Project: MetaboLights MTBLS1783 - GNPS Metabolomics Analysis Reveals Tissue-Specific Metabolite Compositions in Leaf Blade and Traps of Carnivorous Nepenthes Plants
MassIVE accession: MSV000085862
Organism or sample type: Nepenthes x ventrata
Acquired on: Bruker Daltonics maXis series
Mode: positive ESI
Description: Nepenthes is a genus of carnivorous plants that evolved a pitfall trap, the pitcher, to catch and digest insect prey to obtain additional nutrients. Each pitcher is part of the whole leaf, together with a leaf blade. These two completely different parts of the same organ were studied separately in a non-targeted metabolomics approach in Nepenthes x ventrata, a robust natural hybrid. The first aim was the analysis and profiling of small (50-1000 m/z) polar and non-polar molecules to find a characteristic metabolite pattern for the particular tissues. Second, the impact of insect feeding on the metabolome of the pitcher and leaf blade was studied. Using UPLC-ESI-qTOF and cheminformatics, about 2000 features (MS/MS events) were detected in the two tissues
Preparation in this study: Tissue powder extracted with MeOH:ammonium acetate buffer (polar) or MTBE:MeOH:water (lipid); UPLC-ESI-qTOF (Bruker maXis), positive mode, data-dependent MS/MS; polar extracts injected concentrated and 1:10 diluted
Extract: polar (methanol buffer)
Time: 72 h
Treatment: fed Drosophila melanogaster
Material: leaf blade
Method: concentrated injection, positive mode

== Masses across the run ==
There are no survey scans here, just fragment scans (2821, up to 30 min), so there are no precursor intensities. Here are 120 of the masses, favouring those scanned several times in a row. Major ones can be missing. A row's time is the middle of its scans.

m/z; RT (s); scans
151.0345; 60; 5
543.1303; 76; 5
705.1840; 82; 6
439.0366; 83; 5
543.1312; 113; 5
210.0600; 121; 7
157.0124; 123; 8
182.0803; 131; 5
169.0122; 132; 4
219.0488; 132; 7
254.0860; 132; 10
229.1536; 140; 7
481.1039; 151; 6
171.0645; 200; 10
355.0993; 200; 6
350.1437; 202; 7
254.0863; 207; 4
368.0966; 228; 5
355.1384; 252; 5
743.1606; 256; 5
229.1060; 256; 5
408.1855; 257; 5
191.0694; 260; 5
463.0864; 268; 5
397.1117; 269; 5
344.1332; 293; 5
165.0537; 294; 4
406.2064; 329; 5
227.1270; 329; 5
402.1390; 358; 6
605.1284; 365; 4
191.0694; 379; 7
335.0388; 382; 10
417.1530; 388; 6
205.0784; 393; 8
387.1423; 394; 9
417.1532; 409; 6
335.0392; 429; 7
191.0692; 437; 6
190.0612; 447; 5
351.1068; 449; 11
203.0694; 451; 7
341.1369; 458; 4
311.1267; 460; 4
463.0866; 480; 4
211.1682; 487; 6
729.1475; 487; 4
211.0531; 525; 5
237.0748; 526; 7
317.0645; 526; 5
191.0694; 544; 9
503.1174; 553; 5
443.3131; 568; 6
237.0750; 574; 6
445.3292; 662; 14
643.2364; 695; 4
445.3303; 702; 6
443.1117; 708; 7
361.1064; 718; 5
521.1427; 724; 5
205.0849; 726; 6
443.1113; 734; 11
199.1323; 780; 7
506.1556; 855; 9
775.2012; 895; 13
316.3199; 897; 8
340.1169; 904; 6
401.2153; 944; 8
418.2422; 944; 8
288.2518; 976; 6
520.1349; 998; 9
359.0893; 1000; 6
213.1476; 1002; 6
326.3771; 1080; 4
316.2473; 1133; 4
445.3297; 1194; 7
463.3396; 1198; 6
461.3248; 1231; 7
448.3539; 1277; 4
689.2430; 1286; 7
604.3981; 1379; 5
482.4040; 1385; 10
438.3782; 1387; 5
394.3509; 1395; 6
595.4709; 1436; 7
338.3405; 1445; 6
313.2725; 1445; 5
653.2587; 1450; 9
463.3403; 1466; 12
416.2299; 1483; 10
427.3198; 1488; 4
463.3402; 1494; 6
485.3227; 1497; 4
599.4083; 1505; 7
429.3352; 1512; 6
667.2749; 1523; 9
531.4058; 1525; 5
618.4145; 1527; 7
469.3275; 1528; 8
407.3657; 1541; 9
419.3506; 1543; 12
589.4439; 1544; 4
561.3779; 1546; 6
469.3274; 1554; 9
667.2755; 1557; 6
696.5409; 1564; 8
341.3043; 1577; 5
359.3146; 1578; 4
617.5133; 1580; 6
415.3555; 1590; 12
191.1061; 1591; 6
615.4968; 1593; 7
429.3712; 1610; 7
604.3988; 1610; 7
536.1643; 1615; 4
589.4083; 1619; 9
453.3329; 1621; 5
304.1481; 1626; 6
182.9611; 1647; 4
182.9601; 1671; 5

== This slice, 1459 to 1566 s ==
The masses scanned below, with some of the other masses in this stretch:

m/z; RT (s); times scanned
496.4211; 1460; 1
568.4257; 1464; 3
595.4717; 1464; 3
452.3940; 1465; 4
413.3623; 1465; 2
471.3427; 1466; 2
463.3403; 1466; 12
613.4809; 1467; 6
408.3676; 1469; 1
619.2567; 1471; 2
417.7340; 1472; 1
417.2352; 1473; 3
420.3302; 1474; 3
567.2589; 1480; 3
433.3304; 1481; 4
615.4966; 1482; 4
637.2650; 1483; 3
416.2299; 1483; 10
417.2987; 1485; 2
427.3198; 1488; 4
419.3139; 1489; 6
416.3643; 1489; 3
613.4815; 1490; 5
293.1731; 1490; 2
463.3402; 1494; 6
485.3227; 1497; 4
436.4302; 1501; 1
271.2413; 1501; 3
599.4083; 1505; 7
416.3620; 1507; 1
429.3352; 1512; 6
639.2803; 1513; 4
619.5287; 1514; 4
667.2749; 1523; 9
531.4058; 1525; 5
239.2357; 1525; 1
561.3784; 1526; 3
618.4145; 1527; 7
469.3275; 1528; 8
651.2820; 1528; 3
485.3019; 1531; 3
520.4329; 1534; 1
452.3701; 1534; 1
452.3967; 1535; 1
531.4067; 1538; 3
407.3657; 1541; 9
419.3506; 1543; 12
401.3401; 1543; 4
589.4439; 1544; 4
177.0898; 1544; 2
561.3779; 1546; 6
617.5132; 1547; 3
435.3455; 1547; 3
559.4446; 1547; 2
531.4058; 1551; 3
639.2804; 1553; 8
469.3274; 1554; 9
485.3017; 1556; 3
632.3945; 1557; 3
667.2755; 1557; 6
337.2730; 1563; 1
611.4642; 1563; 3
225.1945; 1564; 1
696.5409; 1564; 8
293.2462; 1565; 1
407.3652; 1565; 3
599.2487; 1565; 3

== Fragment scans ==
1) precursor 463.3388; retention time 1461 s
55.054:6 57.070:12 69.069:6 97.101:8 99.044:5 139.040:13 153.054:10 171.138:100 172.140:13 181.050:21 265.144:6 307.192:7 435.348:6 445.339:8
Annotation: Best ion formula, uncertain: C28H47O5+. (p = 0.81).
Peak formulas, by exact mass: 181.050: C9H9O4+; 171.138: C10H19O2+; 153.054: C8H9O3+; 99.044: C5H7O2+; 97.101: C7H13+; 69.069: C5H9+; 57.070: C4H9+; 55.054: C4H7+

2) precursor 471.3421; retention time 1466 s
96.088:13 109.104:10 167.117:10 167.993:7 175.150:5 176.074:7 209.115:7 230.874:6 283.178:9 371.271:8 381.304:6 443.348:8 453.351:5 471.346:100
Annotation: Best ion formula, uncertain: C30H47O4+. A better scan would help confirm this.

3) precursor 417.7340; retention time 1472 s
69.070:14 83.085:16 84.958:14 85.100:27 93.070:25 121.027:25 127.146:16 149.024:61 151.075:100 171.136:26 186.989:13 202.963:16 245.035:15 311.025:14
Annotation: Low-mass fragments fit 151.075 C9H11O2+, 93.070 C7H9+, 83.085 C6H11+, 69.070 C5H9+.

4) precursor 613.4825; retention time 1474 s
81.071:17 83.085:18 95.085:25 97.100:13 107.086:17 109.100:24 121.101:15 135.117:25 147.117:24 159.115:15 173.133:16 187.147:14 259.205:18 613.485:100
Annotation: C39H64O5, [M+H]+: DG 36:6 or an isomer (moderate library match). (diacylglycerol).
Peak formulas, by exact mass: 613.485: C39H65O5+ (precursor); 259.205: C18H27O+; 187.147: C14H19+; 173.133: C13H17+; 159.115: C12H15+; 147.117: C11H15+; 135.117: C10H15+; 121.101: C9H13+; 109.100: C8H13+; 97.100: C7H13+; 95.085: C7H11+; 83.085: C6H11+

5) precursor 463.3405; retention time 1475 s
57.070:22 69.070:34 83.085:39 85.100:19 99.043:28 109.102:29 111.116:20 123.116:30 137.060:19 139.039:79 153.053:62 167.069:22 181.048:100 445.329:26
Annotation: Composition C28H47O5+; not identified further. (p = 0.98).
Peak formulas, by exact mass: 445.329: C28H45O4+ loss of H2O; 181.048: C9H9O4+; 167.069: C9H11O3+; 153.053: C8H9O3+; 139.039: C7H7O3+; 123.116: C9H15+; 111.116: C8H15+; 99.043: C5H7O2+; 83.085: C6H11+; 69.070: C5H9+; 57.070: C4H9+

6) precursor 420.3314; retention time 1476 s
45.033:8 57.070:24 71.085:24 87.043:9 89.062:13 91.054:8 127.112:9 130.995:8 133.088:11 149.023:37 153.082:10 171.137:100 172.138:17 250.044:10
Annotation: Tentatively Span 40, CCCCCCCCCCCCCCCC(=O)OCC(O)C1OCC(O)C1O or a related isomer (C22H42O6, [M+NH4]+). A better scan would help confirm this. (p = 0.52).
Peak formulas, by exact mass: 171.137: C10H19O2+; 127.112: C8H15O+; 91.054: C7H7+; 87.043: C4H7O2+; 71.085: C5H11+; 57.070: C4H9+; 45.033: C2H5O+

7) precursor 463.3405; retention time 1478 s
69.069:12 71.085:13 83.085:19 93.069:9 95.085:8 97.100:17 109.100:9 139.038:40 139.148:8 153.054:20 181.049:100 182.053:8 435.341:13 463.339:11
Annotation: Composition C28H47O5+; not identified further. (p = 0.98).
Peak formulas, by exact mass: 463.339: C28H47O5+ (precursor); 181.049: C9H9O4+; 153.054: C8H9O3+; 139.148: C10H19+; 139.038: C7H7O3+; 97.100: C7H13+; 95.085: C7H11+; 93.069: C7H9+; 83.085: C6H11+; 71.085: C5H11+; 69.069: C5H9+

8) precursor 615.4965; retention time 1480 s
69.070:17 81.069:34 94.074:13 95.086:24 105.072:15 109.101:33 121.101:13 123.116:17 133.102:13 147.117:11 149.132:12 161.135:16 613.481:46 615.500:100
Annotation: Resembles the [M+H]+ spectrum of DG 36:6 (m/z 613.4827); the precursor differs by +H2. Likely C39H66O5, observed as [M+H]+. The scaffold is a hypothesis.
Peak formulas, by exact mass: 615.500: C39H67O5+ (precursor); 149.132: C11H17+; 147.117: C11H15+; 123.116: C9H15+; 121.101: C9H13+; 109.101: C8H13+; 95.086: C7H11+; 81.069: C6H9+; 69.070: C5H9+

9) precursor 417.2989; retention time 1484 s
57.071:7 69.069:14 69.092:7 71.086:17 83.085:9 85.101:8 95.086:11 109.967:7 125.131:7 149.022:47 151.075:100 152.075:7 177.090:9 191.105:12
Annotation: Best ion formula, uncertain: C26H41O4+. (p = 0.88).
Chance of each structure for C26H40O4 [M+H]+: 2-[(Z)-octadec-9-enoxy]carbonylbenzoic acid, CCCCCCCCC=CCCCCCCCCOC(=O)c1ccccc1C(=O)O, p=0.14; 2-[(E)-octadec-8-enoxy]carbonylbenzoic acid, CCCCCCCCCC=CCCCCCCCOC(=O)c1ccccc1C(=O)O, p=0.07; 2-[(E)-octadec-7-enoxy]carbonylbenzoic acid, CCCCCCCCCCC=CCCCCCCOC(=O)c1ccccc1C(=O)O, p=0.07; 2-[(E)-octadec-2-enoxy]carbonylbenzoic acid, CCCCCCCCCCCCCCCC=CCOC(=O)c1ccccc1C(=O)O, p=0.05; 2-[(E)-octadec-15-enoxy]carbonylbenzoic acid, CCC=CCCCCCCCCCCCCCCOC(=O)c1ccccc1C(=O)O, p=0.04; something else, p=0.63
Peak formulas, by exact mass: 177.090: C11H13O2+; 151.075: C9H11O2+; 149.022: C8H5O3+; 95.086: C7H11+; 85.101: C6H13+; 83.085: C6H11+; 71.086: C5H11+; 69.069: C5H9+

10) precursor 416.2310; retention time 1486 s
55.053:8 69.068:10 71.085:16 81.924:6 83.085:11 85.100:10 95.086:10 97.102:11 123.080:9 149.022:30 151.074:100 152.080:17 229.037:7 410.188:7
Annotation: Low-mass fragments fit 95.086 C7H11+, 85.100 C6H13+, 83.085 C6H11+, 71.085 C5H11+.

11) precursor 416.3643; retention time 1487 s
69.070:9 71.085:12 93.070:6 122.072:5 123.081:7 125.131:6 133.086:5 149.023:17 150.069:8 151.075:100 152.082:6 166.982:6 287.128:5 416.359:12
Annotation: Low-mass fragments fit 133.086 C6H13O3+, 123.081 C8H11O+, 93.070 C7H9+, 71.085 C5H11+, 69.070 C5H9+.

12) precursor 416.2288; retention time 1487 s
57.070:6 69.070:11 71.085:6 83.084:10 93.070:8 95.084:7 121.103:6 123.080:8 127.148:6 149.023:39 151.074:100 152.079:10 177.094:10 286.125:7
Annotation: Low-mass fragments fit 127.148 C9H19+, 123.080 C8H11O+, 93.070 C7H9+, 71.085 C5H11+, 69.070 C5H9+, 57.070 C4H9+.

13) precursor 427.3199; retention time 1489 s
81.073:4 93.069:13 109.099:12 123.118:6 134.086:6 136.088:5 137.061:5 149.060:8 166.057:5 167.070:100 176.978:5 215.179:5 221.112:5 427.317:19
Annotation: Best ion formula, uncertain: C28H43O3+. (p = 0.89). Likely class: Prenol lipids.
Peak formulas, by exact mass: 427.317: C28H43O3+ (precursor); 215.179: C16H23+; 167.070: C9H11O3+; 149.060: C9H9O2+; 93.069: C7H9+

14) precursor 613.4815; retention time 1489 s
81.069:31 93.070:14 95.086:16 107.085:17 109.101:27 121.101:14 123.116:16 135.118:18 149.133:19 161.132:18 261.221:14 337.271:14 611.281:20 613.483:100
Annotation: C39H65O5+; most likely C39H64O5 as [M+H]+. No structure assigned. (p = 0.84). Likely class: Glycerolipids.
Peak formulas, by exact mass: 613.483: C39H65O5+ (precursor); 261.221: C18H29O+; 161.132: C12H17+; 123.116: C9H15+; 121.101: C9H13+; 109.101: C8H13+; 107.085: C8H11+; 95.086: C7H11+; 93.070: C7H9+; 81.069: C6H9+

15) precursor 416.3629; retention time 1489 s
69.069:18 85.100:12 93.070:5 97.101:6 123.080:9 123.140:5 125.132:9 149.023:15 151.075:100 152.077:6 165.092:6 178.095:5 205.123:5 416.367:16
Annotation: Low-mass fragments fit 125.132 C9H17+, 123.080 C8H11O+, 97.101 C7H13+, 85.100 C6H13+, 69.069 C5H9+.

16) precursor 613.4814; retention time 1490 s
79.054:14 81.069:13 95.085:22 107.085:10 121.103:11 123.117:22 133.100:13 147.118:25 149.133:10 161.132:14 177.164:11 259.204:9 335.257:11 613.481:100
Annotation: Best ion formula, uncertain: C39H65O5+. (p = 0.85).
Peak formulas, by exact mass: 613.481: C39H65O5+ (precursor); 335.257: C21H35O3+; 259.204: C18H27O+; 177.164: C13H21+; 161.132: C12H17+; 133.100: C10H13+; 123.117: C9H15+; 107.085: C8H11+; 95.085: C7H11+; 81.069: C6H9+; 79.054: C6H7+

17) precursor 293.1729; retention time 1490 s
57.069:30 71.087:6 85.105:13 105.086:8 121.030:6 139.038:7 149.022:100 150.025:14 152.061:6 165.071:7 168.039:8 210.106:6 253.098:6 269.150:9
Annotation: Best ion formula, uncertain: C17H25O4+. (p = 0.69). Likely class: Benzene and substituted derivatives. A better scan would help confirm this.
Chance of each structure for C17H24O4 [M+H]+: monoisononyl phthalate, CC(C)CCCCCCOC(=O)c1ccccc1C(=O)O, p=0.07; 2-(4-methyloctoxycarbonyl)benzoic acid, CCCCC(C)CCCOC(=O)c1ccccc1C(=O)O, p=0.04; 2-nonoxycarbonylbenzoic acid, CCCCCCCCCOC(=O)c1ccccc1C(=O)O, p=0.04; something else, p=0.85
Peak formulas, by exact mass: 149.022: C8H5O3+; 139.038: C7H7O3+; 57.069: C4H9+

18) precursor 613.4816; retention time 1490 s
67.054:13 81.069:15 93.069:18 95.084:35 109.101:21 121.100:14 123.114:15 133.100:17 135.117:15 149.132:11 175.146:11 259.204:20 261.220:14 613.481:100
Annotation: Best ion formula, uncertain: C39H65O5+.
Peak formulas, by exact mass: 613.481: C39H65O5+ (precursor); 261.220: C18H29O+; 259.204: C18H27O+; 149.132: C11H17+; 135.117: C10H15+; 133.100: C10H13+; 121.100: C9H13+; 109.101: C8H13+; 95.084: C7H11+; 93.069: C7H9+; 81.069: C6H9+; 67.054: C5H7+

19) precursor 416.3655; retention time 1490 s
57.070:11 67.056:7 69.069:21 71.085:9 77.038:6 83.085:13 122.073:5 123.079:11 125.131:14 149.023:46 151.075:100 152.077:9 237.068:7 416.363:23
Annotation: Low-mass fragments fit 125.131 C9H17+, 83.085 C6H11+, 77.038 C6H5+, 71.085 C5H11+, 57.070 C4H9+.

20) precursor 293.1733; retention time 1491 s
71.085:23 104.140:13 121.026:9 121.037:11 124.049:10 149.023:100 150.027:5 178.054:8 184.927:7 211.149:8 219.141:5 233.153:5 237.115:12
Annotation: Best ion formula, uncertain: C17H25O4+. (p = 0.69). Likely class: Benzene and substituted derivatives. A better scan would help confirm this.
Chance of each structure for C17H24O4 [M+H]+: monoisononyl phthalate, CC(C)CCCCCCOC(=O)c1ccccc1C(=O)O, p=0.07; 2-(4-methyloctoxycarbonyl)benzoic acid, CCCCC(C)CCCOC(=O)c1ccccc1C(=O)O, p=0.04; 2-nonoxycarbonylbenzoic acid, CCCCCCCCCOC(=O)c1ccccc1C(=O)O, p=0.04; something else, p=0.85
Peak formulas, by exact mass: 233.153: C15H21O2+ loss of C2H4O2; 149.023: C8H5O3+; 71.085: C5H11+

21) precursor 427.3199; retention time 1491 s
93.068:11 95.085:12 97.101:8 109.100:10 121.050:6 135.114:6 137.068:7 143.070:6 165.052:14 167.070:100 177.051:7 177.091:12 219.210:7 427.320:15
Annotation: Best ion formula, uncertain: C28H43O3+. (p = 0.90).
Chance of each structure for C28H42O3 [M+H]+: CC(C)=CCCC(C)=CCCC(C)=CCCC1(C)CCc2c(C)c(OO)cc(C)c2O1, p=0.14; CC(C)=CCCC(C)=CCCC(C)=CCCC1(C)CCc2c(C)c(C)c(O)c(O)c2O1, p=0.10; CC(C)=CCCC(C)=CCCC(C)=CCCC1(C)CCc2cc(OO)c(C)c(C)c2O1, p=0.08; something else, p=0.68
Peak formulas, by exact mass: 427.320: C28H43O3+ (precursor); 219.210: C16H27+; 167.070: C9H11O3+; 143.070: C7H11O3+; 109.100: C8H13+; 97.101: C7H13+; 95.085: C7H11+

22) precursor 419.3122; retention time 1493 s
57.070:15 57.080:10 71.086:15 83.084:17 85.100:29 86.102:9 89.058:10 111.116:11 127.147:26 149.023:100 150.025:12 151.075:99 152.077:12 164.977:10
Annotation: Best ion formula, uncertain: C26H43O4+. (p = 0.87). Likely class: Benzene and substituted derivatives.
Chance of each structure for C26H42O4 [M+H]+: Diisononyl phthalate, CC(C)CCCCCCOC(=O)c1ccccc1C(=O)OCCCCCCC(C)C, p=0.16; something else, p=0.84
Peak formulas, by exact mass: 151.075: C9H11O2+; 149.023: C8H5O3+; 111.116: C8H15+; 71.086: C5H11+; 57.070: C4H9+

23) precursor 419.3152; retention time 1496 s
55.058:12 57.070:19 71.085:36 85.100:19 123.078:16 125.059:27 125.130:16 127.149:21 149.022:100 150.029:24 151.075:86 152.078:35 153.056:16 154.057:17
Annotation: Best ion formula, uncertain: C26H43O4+. (p = 0.87). Likely class: Benzene and substituted derivatives.
Chance of each structure for C26H42O4 [M+H]+: Diisononyl phthalate, CC(C)CCCCCCOC(=O)c1ccccc1C(=O)OCCCCCCC(C)C, p=0.25; something else, p=0.75
Peak formulas, by exact mass: 151.075: C9H11O2+; 149.022: C8H5O3+; 125.059: C7H9O2+; 85.100: C6H13+; 71.085: C5H11+; 57.070: C4H9+

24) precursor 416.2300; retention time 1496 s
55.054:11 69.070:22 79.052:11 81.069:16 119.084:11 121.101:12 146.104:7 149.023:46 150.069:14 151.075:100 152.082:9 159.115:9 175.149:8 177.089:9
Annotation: Low-mass fragments fit 121.101 C9H13+, 119.084 C9H11+, 69.070 C5H9+, 55.054 C4H7+.

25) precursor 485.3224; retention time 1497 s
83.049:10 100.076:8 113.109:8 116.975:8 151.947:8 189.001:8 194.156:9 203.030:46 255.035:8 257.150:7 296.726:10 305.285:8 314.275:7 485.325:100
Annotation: Composition C28H46NaO5+; not identified further. Another ion of the same compound would help confirm this.

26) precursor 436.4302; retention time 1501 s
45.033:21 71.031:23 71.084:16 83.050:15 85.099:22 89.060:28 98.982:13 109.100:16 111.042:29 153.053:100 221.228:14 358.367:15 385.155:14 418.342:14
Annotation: Low-mass fragments fit 89.060 C4H9O2+, 83.050 C5H7O+, 45.033 C2H5O+. Commonly read as 89.060 (polyethylene glycol unit), though other structures fit.

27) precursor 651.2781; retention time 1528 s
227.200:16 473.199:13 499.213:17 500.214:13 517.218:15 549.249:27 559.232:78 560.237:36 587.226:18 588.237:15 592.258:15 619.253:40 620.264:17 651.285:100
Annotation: Losses from the precursor: CH4O to 619.253.

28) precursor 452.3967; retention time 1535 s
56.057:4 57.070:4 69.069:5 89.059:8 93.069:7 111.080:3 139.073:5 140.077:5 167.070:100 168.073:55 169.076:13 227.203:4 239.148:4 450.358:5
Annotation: Low-mass fragments fit 93.069 C7H9+, 89.059 C4H9O2+.

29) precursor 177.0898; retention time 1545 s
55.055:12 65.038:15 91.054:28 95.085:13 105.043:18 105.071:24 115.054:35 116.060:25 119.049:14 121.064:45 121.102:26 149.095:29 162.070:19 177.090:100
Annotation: Best ion formula, uncertain: C11H13O2+.

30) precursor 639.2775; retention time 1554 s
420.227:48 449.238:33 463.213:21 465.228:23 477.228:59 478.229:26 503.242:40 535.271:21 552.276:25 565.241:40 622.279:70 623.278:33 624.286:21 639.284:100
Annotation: Losses from the precursor: C6H10O5 to 477.228.

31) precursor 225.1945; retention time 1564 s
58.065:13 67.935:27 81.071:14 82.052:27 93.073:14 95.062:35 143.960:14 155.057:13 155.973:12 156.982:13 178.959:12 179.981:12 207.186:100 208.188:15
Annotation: Best ion formula, uncertain: C13H25N2O+. A better scan would help confirm this.

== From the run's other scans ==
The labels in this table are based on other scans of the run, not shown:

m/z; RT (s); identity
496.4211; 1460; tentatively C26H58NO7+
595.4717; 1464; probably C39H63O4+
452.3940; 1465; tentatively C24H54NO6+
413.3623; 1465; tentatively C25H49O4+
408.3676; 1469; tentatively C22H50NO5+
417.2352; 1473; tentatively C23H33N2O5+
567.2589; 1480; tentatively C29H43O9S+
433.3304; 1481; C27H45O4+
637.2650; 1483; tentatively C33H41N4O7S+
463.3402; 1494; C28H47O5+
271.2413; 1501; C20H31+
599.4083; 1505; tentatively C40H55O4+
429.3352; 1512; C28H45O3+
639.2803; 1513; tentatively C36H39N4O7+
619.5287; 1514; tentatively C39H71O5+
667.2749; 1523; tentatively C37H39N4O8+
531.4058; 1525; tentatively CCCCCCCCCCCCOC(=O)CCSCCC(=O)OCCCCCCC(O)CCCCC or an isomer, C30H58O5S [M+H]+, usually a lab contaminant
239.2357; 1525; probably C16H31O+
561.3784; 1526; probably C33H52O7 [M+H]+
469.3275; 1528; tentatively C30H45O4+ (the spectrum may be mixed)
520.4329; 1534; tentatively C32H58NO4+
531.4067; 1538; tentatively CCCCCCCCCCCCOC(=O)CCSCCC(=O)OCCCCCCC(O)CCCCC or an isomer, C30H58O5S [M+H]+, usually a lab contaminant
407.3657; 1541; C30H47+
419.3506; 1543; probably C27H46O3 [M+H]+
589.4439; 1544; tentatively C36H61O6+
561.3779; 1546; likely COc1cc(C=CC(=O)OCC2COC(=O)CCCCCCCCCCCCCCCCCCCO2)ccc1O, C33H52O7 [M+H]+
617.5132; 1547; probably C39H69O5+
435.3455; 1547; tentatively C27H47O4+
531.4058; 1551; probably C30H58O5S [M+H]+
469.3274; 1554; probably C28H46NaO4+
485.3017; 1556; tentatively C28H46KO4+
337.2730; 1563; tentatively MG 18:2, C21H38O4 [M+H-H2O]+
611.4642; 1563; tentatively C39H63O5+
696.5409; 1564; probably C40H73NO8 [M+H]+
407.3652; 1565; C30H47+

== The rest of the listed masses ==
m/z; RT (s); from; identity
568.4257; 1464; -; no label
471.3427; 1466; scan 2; tentatively C30H47O4+
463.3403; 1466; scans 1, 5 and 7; tentatively C28H47O5+
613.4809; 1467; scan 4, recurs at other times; tentatively DG 36:6 or an isomer, C39H64O5 [M+H]+ (perhaps background, or a peak's tail)
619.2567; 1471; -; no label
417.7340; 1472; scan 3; no label
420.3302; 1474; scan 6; tentatively Span 40 or an isomer, C22H42O6 [M+NH4]+, usually a lab contaminant
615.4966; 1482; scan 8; probably C39H66O5 [M+H]+
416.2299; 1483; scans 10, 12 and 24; no label
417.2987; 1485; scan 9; tentatively C26H41O4+
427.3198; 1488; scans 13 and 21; tentatively C28H43O3+
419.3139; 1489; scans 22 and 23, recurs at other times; tentatively C26H43O4+ (perhaps background, or a peak's tail)
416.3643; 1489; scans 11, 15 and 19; no label
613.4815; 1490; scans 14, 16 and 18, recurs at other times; probably C39H64O5 [M+H]+ (perhaps background, or a peak's tail)
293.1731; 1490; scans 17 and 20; tentatively C17H25O4+
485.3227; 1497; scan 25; probably C28H46NaO5+
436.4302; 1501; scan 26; no label
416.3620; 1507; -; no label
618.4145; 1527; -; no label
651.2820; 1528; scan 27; no label
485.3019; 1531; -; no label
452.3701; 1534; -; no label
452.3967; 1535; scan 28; no label
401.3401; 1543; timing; probably [M+H-H2O]+ of the molecule that gives 419.3506 (C27H46O3)
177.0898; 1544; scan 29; tentatively C11H13O2+
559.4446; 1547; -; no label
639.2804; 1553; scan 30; no label
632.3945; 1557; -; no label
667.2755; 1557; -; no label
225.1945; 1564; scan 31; tentatively C13H25N2O+
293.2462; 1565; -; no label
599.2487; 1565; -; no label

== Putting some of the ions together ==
- At 1543 s, 2 masses probably come from one molecule, C27H46O3: 419.3506 [M+H]+ and 401.3401 [M+H-H2O]+.